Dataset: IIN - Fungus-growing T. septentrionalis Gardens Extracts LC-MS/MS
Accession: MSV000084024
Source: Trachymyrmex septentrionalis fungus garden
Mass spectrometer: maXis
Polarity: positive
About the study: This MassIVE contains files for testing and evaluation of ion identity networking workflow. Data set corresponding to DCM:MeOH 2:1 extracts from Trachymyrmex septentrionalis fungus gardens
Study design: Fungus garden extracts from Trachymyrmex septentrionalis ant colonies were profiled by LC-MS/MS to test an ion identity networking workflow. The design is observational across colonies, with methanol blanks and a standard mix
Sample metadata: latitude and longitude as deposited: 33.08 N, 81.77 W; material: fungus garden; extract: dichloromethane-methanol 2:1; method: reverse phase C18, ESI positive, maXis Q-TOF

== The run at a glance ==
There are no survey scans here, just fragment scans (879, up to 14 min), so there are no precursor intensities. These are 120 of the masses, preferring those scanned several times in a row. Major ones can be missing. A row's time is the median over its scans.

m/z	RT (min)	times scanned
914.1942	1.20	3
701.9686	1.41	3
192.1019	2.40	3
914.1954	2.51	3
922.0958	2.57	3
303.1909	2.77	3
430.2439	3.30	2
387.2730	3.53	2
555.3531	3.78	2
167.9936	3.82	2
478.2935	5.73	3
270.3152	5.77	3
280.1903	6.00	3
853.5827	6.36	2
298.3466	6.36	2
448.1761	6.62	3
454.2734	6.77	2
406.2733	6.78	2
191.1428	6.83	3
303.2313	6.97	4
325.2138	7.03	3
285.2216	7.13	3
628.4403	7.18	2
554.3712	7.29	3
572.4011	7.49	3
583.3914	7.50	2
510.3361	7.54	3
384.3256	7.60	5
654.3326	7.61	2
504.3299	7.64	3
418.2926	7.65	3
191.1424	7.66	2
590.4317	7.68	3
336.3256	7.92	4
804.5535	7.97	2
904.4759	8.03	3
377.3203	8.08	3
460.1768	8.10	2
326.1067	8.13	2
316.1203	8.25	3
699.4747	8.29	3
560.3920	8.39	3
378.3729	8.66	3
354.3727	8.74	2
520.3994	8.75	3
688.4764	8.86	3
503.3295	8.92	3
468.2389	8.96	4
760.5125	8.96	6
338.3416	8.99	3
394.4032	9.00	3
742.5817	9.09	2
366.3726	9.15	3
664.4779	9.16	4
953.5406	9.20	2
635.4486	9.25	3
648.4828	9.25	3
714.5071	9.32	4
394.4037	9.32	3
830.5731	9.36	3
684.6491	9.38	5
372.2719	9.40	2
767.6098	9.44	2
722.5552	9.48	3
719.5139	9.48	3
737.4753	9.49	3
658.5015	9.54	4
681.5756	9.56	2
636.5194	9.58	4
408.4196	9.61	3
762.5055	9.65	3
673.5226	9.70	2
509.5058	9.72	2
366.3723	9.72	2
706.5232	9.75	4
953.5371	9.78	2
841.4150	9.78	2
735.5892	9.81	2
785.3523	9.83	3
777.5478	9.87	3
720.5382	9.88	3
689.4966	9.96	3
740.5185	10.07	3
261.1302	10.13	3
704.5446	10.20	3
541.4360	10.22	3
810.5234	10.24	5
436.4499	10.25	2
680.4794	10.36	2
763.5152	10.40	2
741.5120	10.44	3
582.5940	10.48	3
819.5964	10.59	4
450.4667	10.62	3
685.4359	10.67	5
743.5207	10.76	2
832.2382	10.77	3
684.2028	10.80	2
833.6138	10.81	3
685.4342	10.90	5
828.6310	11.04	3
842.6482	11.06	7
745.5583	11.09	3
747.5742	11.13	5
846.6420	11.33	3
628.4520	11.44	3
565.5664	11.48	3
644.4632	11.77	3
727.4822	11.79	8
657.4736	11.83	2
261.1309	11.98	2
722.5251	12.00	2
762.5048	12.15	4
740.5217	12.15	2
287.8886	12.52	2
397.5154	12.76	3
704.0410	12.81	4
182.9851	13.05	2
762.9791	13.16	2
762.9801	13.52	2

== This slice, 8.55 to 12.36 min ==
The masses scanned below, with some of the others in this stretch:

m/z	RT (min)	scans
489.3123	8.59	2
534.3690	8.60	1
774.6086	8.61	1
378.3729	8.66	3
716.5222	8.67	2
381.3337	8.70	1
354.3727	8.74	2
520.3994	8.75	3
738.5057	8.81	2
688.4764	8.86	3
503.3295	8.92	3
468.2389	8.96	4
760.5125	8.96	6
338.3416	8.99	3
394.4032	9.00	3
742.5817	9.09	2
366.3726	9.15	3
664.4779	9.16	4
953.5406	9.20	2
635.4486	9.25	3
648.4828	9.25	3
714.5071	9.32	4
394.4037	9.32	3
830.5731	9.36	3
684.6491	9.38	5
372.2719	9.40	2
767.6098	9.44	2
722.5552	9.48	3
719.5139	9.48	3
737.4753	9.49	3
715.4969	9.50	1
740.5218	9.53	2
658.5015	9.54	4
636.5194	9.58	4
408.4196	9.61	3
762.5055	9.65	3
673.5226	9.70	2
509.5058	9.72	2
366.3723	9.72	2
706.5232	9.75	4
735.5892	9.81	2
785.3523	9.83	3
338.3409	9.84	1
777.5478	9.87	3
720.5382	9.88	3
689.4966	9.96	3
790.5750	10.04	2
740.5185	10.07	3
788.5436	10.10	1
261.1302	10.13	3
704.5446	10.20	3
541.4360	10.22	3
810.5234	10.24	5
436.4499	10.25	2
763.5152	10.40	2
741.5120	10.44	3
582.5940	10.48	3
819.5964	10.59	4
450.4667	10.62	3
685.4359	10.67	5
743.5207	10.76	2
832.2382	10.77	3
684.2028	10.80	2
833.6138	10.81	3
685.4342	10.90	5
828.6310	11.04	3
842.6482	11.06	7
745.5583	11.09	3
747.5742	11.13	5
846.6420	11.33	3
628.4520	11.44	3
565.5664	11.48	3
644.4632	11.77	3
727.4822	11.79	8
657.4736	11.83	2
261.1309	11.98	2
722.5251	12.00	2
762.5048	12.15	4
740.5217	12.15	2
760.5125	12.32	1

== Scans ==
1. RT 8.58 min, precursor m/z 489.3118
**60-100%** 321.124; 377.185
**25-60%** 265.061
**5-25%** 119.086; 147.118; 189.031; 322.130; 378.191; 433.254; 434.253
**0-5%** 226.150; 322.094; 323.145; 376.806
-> Ion C29H46O4P+, likely [M+H]+ of C29H45O4P; structure open. (p = 0.92). Likely class: Organic phosphoric acids and derivatives.
Fragment ions: 119.086: C9H11+ | 189.031: C7H10O4P+ | 265.061: C13H14O4P+ | 321.124: C17H22O4P+ | 377.185: C21H30O4P+

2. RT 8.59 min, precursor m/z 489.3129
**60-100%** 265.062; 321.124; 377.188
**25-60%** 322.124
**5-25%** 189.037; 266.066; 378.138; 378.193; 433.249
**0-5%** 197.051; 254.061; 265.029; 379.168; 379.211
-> Ion C29H46O4P+, likely [M+H]+ of C29H45O4P; structure open. (p = 0.93). Likely class: Organic phosphoric acids and derivatives.
Fragment ions: 321.124: C17H22O4P+ | 377.188: C21H30O4P+ | 433.249: C25H38O4P+

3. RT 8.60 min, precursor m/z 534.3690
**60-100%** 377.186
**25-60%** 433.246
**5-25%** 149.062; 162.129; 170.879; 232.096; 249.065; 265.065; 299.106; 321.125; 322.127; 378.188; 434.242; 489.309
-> Neutral losses: C2H7N to 489.309. Fragments with one fitting formula: 162.129 C11H16N+.

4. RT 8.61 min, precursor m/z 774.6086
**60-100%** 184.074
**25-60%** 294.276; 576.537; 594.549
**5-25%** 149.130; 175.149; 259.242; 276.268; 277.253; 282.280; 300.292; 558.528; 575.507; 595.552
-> Neutral losses: C6H12O6 to 594.549.

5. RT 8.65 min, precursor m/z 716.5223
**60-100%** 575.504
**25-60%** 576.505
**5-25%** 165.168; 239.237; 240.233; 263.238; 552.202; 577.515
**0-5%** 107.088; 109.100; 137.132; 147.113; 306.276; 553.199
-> Level 3: PE 34:2 | C39H74NO8P | [M+H]+.
Fragment ions: 109.100: C8H13+ | 137.132: C10H17+ | 239.237: C16H31O+ | 240.233: C15H30NO+ | 263.238: C18H31O+ | 575.504: C37H67O4+

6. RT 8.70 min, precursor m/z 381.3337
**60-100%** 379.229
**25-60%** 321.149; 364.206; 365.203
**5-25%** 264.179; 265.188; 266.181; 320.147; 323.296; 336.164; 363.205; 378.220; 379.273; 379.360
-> No confident match or formula.

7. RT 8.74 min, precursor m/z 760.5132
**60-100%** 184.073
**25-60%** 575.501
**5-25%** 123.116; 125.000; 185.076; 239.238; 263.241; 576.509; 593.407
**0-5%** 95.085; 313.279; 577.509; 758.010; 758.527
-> phosphatidylserine; PS 34:2; C40H74NO10P; [M+H]+. Only the total of carbons and double bonds is known.
Fragment ions: 123.116: C9H15+ | 239.238: C16H31O+ | 575.501: C37H67O4+ | 576.509: C33H71NO4P+

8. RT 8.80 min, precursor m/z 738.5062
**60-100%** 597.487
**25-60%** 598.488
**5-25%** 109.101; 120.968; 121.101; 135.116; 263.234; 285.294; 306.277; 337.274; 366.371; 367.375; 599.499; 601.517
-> phosphatidylethanolamine; PE 36:5; C41H72NO8P; [M+H]+.
Fragment ions: 109.101: C8H13+ | 120.968: C2H2O4P+ | 121.101: C9H13+ | 135.116: C10H15+ | 306.277: C20H36NO+ | 337.274: C21H37O3+ | 366.371: C24H48NO+ | 597.487: C39H65O4+ | 601.517: C39H69O4+

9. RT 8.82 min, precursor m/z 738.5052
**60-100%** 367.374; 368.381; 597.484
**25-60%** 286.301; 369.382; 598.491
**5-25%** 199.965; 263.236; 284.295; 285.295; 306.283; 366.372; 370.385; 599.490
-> Lipid: PE 36:5 (C41H72NO8P, [M+H]+).
Fragment ions: 263.236: C18H31O+ | 284.295: C18H38NO+ | 366.372: C24H48NO+ | 598.491: C35H69NO4P+

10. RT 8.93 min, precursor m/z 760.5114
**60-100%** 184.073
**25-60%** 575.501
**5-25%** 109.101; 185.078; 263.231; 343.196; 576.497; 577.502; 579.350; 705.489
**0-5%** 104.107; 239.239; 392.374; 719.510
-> Lipid: PS 34:2 (C40H74NO10P, [M+H]+).
Fragment ions: 109.101: C8H13+ | 239.239: C16H31O+ | 575.501: C37H67O4+ | 576.497: C36H66NO4+

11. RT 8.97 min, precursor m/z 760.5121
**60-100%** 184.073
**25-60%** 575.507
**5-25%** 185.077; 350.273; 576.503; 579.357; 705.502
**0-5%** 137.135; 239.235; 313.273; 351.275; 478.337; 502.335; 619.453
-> Lipid: PS 34:2 (C40H74NO10P, [M+H]+).
Fragment ions: 313.273: C19H37O3+ | 351.275: C18H39O6+ | 575.507: C37H67O4+ | 705.502: C38H74O9P+

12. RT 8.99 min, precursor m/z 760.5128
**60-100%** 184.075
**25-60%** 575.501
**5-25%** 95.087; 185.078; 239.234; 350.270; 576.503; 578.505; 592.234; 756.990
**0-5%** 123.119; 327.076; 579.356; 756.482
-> Fragments are those of a phosphatidylserine. Mass fits PS 34:2, C40H74NO10P, as [M+H]+.
Fragment ions: 95.087: C7H11+ | 327.076: C18H16O4P+ | 350.270: C21H36NO3+ | 575.501: C37H67O4+

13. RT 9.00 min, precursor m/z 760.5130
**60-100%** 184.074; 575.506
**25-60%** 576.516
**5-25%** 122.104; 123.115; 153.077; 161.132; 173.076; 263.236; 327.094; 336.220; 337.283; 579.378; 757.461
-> Lipid: PS 34:2 (C40H74NO10P, [M+H]+).
Fragment ions: 161.132: C12H17+ | 263.236: C18H31O+ | 575.506: C37H67O4+ | 576.516: C33H70NO6+

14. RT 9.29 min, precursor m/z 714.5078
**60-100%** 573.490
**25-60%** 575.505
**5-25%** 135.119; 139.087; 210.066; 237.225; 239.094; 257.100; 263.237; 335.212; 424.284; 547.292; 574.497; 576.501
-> Lipid: PE 34:3 (C39H72NO8P, [M+H]+).
Fragment ions: 263.237: C18H31O+ | 424.284: C20H43NO6P+ | 573.490: C37H65O4+ | 574.497: C33H69NO4P+ | 575.505: C37H67O4+ | 576.501: C36H66NO4+

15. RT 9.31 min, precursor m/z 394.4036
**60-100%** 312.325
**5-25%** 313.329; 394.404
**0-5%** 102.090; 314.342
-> Ion C26H52NO+, likely [M+H]+ of C26H51NO; structure open. (p = 0.94).
Fragment ions: 312.325: C20H42NO+ | 394.404: precursor
Possible structures for C26H51NO [M+H]+ (probability): 0.17 CCCCCCCCCCCCCCCCCCCC(=O)NC1CCCCC1 (in silico) | 0.83 none of these

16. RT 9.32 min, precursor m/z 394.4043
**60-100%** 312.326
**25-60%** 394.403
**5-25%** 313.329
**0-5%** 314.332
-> Ion C26H52NO+, likely [M+H]+ of C26H51NO; structure open. (p = 0.94).
Fragment ions: 312.326: C20H42NO+ | 394.403: precursor
Possible structures for C26H51NO [M+H]+ (probability): 0.17 CCCCCCCCCCCCCCCCCCCC(=O)NC1CCCCC1 (in silico) | 0.83 none of these

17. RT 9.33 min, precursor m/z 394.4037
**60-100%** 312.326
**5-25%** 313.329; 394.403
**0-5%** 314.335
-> Ion C26H52NO+, likely [M+H]+ of C26H51NO; structure open. (p = 0.94).
Fragment ions: 312.326: C20H42NO+ | 394.403: precursor
Possible structures for C26H51NO [M+H]+ (probability): 0.17 CCCCCCCCCCCCCCCCCCCC(=O)NC1CCCCC1 (in silico) | 0.83 none of these

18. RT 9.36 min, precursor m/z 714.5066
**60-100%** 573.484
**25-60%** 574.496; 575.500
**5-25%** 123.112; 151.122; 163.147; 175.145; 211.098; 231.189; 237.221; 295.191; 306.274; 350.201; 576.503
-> Fragments are those of a phosphatidylethanolamine. Mass fits PE 34:3, C39H72NO8P, as [M+H]+.
Fragment ions: 163.147: C12H19+ | 211.098: C11H15O4+ | 237.221: C16H29O+ | 295.191: C17H27O4+ | 573.484: C37H65O4+ | 574.496: C33H69NO4P+

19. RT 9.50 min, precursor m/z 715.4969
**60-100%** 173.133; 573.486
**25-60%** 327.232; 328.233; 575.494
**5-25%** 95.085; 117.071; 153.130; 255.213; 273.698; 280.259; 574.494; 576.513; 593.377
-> Fragments with one fitting formula: 173.133 C13H17+.

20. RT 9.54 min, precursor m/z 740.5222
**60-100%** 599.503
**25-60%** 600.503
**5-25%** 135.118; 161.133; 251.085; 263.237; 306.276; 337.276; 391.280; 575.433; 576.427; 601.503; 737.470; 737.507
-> phosphatidylethanolamine; PE 36:4; C41H74NO8P; [M+H]+.
Fragment ions: 135.118: C10H15+ | 161.133: C12H17+ | 251.085: C20H11+ | 263.237: C18H31O+ | 306.276: C20H36NO+ | 599.503: C39H67O4+

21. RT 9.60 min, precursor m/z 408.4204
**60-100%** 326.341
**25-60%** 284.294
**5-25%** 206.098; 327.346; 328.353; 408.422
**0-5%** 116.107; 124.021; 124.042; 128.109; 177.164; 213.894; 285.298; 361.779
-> Ion C27H54NO+, likely [M+H]+ of C27H53NO; structure open. (p = 0.95).
Fragment ions: 284.294: C18H38NO+ | 326.341: C21H44NO+ | 408.422: precursor

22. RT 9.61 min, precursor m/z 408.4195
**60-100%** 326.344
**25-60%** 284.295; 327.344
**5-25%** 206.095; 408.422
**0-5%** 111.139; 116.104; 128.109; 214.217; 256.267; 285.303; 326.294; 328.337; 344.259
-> Ion C27H54NO+, likely [M+H]+ of C27H53NO; structure open. (p = 0.94).
Fragment ions: 284.295: C18H38NO+ | 326.344: C21H44NO+ | 408.422: precursor

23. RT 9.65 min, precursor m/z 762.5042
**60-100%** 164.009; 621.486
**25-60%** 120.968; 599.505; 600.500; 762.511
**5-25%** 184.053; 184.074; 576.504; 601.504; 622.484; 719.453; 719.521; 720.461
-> Composition C41H74NNaO8P+; not identified further. (p = 0.95).
Fragment ions: 120.968: C2H2O4P+ | 164.009: C2H8NNaO4P+ | 720.461: C38H68NNaO8P+ | 762.511: precursor

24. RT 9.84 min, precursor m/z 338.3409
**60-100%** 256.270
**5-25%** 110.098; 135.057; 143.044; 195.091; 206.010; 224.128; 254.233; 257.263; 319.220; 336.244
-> Composition C22H44NO+; not identified further. A better scan would help confirm this. Much of the strong signal is not assigned to this ion.

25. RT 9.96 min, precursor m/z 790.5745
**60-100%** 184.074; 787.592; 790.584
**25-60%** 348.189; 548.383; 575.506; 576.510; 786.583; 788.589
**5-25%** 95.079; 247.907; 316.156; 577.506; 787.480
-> ether phosphatidylcholine; PC O-38:7; C46H80NO7P; [M+H]+.
Fragment ions: 316.156: C18H22NO4+

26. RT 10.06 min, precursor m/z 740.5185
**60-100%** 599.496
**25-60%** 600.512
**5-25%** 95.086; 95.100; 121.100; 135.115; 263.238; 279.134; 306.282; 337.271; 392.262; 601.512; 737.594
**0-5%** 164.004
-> Fragments are those of a phosphatidylethanolamine. Mass fits PE 36:4, C41H74NO8P, as [M+H]+.
Fragment ions: 95.086: C7H11+ | 121.100: C9H13+ | 263.238: C18H31O+ | 279.134: C12H24O5P+ | 306.282: C20H36NO+ | 337.271: C21H37O3+ | 600.512: C35H71NO4P+

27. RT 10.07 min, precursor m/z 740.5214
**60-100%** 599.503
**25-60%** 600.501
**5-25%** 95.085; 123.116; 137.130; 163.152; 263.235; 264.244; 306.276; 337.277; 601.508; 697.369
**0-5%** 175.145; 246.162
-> phosphatidylethanolamine; PE 36:4; C41H74NO8P; [M+H]+.
Fragment ions: 95.085: C7H11+ | 123.116: C9H15+ | 263.235: C18H31O+ | 599.503: C39H67O4+ | 600.501: C38H66NO4+

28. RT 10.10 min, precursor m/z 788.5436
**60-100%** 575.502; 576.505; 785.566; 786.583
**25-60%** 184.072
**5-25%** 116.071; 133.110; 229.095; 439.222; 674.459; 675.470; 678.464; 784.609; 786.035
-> Composition C42H79NO10P+; not identified further. (p = 0.91). Likely class: Glycerophospholipids.
Fragment ions: 116.071: C5H10NO2+ | 184.072: C5H15NO4P+ | 575.502: C37H67O4+

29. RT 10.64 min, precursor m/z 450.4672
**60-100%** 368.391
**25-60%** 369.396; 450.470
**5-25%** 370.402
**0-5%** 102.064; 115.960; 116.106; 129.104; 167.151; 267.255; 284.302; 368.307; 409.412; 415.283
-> Composition C30H60NO+; not identified further. (p = 0.90).
Fragment ions: 116.106: C6H14NO+ | 368.391: C24H50NO+ | 370.402: C24H52NO+ | 450.470: precursor
Possible structures for C30H59NO [M+H]+ (probability): 0.10 CCCCCCCCCCCCCCCCCCCCCCCC(=O)NC1CCCCC1 (in silico) | 0.90 none of these

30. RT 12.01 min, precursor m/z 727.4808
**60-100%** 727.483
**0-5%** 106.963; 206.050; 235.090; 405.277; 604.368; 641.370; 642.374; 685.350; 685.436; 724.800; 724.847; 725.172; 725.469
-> Neutral losses: C3H6 to 685.436.

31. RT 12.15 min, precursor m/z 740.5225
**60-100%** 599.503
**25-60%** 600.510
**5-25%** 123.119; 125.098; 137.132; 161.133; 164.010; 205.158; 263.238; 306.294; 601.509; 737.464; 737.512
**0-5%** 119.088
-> Lipid: PE 36:4 (C41H74NO8P, [M+H]+).
Fragment ions: 137.132: C10H17+ | 161.133: C12H17+ | 164.010: C4H7NO4P+ | 205.158: C14H21O+ | 263.238: C18H31O+ | 599.503: C39H67O4+ | 600.510: C35H71NO4P+

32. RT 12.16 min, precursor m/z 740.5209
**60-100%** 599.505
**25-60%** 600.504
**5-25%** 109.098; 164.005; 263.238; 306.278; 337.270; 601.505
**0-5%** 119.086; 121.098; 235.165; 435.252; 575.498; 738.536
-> Lipid: PE 36:4 (C41H74NO8P, [M+H]+). Sum composition; the individual chains are not resolved.
Fragment ions: 119.086: C9H11+ | 263.238: C18H31O+ | 306.278: C20H36NO+ | 599.505: C39H67O4+

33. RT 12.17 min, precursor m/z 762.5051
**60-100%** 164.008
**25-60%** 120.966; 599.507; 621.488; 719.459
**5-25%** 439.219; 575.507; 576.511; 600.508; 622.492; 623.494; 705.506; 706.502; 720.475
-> Elutes with scan 31, and together they fit one molecule, C41H74NO8P, as [M+H]+ there and [M+Na]+ here. That would make the ion C41H74NNaO8P+.
Fragment ions: 164.008: C2H8NNaO4P+ | 599.507: C39H67O4+ | 719.459: C39H69NaO8P+

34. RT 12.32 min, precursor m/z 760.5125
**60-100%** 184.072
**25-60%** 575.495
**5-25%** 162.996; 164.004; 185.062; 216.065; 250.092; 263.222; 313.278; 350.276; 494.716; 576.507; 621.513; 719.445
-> Likely the lipid PS 34:2 (C40H74NO10P, [M+H]+). (p = 0.88).
Fragment ions: 184.072: C5H15NO4P+ | 250.092: C9H16NO7+ | 263.222: C14H31O4+ | 576.507: C33H71NO4P+ | 621.513: C38H69O6+

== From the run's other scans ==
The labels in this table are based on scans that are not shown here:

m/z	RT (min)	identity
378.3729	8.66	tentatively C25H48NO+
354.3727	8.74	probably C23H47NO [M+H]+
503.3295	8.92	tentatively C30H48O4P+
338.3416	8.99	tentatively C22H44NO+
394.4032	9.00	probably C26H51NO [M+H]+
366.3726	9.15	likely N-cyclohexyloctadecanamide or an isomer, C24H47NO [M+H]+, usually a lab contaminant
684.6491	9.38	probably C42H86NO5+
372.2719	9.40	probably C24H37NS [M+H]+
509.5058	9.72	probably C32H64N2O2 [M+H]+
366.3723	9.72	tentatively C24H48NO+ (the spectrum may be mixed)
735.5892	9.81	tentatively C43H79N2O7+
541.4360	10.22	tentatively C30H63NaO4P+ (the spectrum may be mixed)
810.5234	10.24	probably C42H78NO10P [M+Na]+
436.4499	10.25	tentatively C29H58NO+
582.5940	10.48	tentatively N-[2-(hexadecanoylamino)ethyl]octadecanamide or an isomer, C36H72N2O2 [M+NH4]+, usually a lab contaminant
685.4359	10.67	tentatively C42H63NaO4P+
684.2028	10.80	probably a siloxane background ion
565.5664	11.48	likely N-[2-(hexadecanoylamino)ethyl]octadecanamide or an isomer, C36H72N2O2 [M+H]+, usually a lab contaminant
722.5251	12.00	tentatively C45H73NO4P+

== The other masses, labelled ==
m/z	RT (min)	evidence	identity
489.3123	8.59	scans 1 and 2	probably C29H45O4P [M+H]+
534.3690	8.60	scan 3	not assigned
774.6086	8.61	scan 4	not assigned
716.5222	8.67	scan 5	PE 34:2, C39H74NO8P [M+H]+
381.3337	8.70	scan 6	not assigned
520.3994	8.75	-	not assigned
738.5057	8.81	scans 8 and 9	PE 36:5, C41H72NO8P [M+H]+
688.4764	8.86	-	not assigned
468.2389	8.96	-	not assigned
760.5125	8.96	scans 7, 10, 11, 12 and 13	PS 34:2, C40H74NO10P [M+H]+
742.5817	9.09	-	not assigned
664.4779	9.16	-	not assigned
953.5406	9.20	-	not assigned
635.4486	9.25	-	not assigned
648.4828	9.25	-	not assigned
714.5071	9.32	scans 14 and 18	PE 34:3, C39H72NO8P [M+H]+
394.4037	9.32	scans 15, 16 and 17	probably C26H51NO [M+H]+
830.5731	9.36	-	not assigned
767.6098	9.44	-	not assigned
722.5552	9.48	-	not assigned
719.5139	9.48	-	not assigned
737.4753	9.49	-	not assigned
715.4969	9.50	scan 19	not assigned
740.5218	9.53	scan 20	PE 36:4, C41H74NO8P [M+H]+
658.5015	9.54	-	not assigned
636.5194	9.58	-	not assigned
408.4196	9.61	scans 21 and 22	probably C27H53NO [M+H]+
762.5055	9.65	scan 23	C41H74NNaO8P+
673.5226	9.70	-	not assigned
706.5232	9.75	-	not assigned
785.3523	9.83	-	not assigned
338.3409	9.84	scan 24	probably C22H44NO+ (the spectrum may be mixed)
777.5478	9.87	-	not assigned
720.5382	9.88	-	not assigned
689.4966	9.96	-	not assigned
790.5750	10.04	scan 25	PC O-38:7, C46H80NO7P [M+H]+
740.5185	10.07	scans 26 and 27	PE 36:4, C41H74NO8P [M+H]+
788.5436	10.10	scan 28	C42H79NO10P+
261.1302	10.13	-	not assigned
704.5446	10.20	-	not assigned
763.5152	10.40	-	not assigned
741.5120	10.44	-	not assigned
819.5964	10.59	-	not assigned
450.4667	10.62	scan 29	C30H60NO+
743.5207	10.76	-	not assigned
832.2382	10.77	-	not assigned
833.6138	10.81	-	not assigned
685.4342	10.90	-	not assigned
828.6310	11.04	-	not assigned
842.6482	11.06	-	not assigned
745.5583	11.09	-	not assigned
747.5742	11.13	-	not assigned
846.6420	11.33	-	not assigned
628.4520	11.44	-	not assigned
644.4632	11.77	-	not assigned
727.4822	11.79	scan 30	not assigned
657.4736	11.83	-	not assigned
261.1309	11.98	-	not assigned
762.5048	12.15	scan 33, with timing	probably [M+Na]+ of the molecule that gives 740.5217 (PE 36:4)
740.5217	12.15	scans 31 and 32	PE 36:4, C41H74NO8P [M+H]+
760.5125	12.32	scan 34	likely PS 34:2, C40H74NO10P [M+H]+

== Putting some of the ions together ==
- At 12.15 min, 2 masses probably come from one molecule, PE 36:4 (C41H74NO8P): 740.5217 [M+H]+ and 762.5048 [M+Na]+.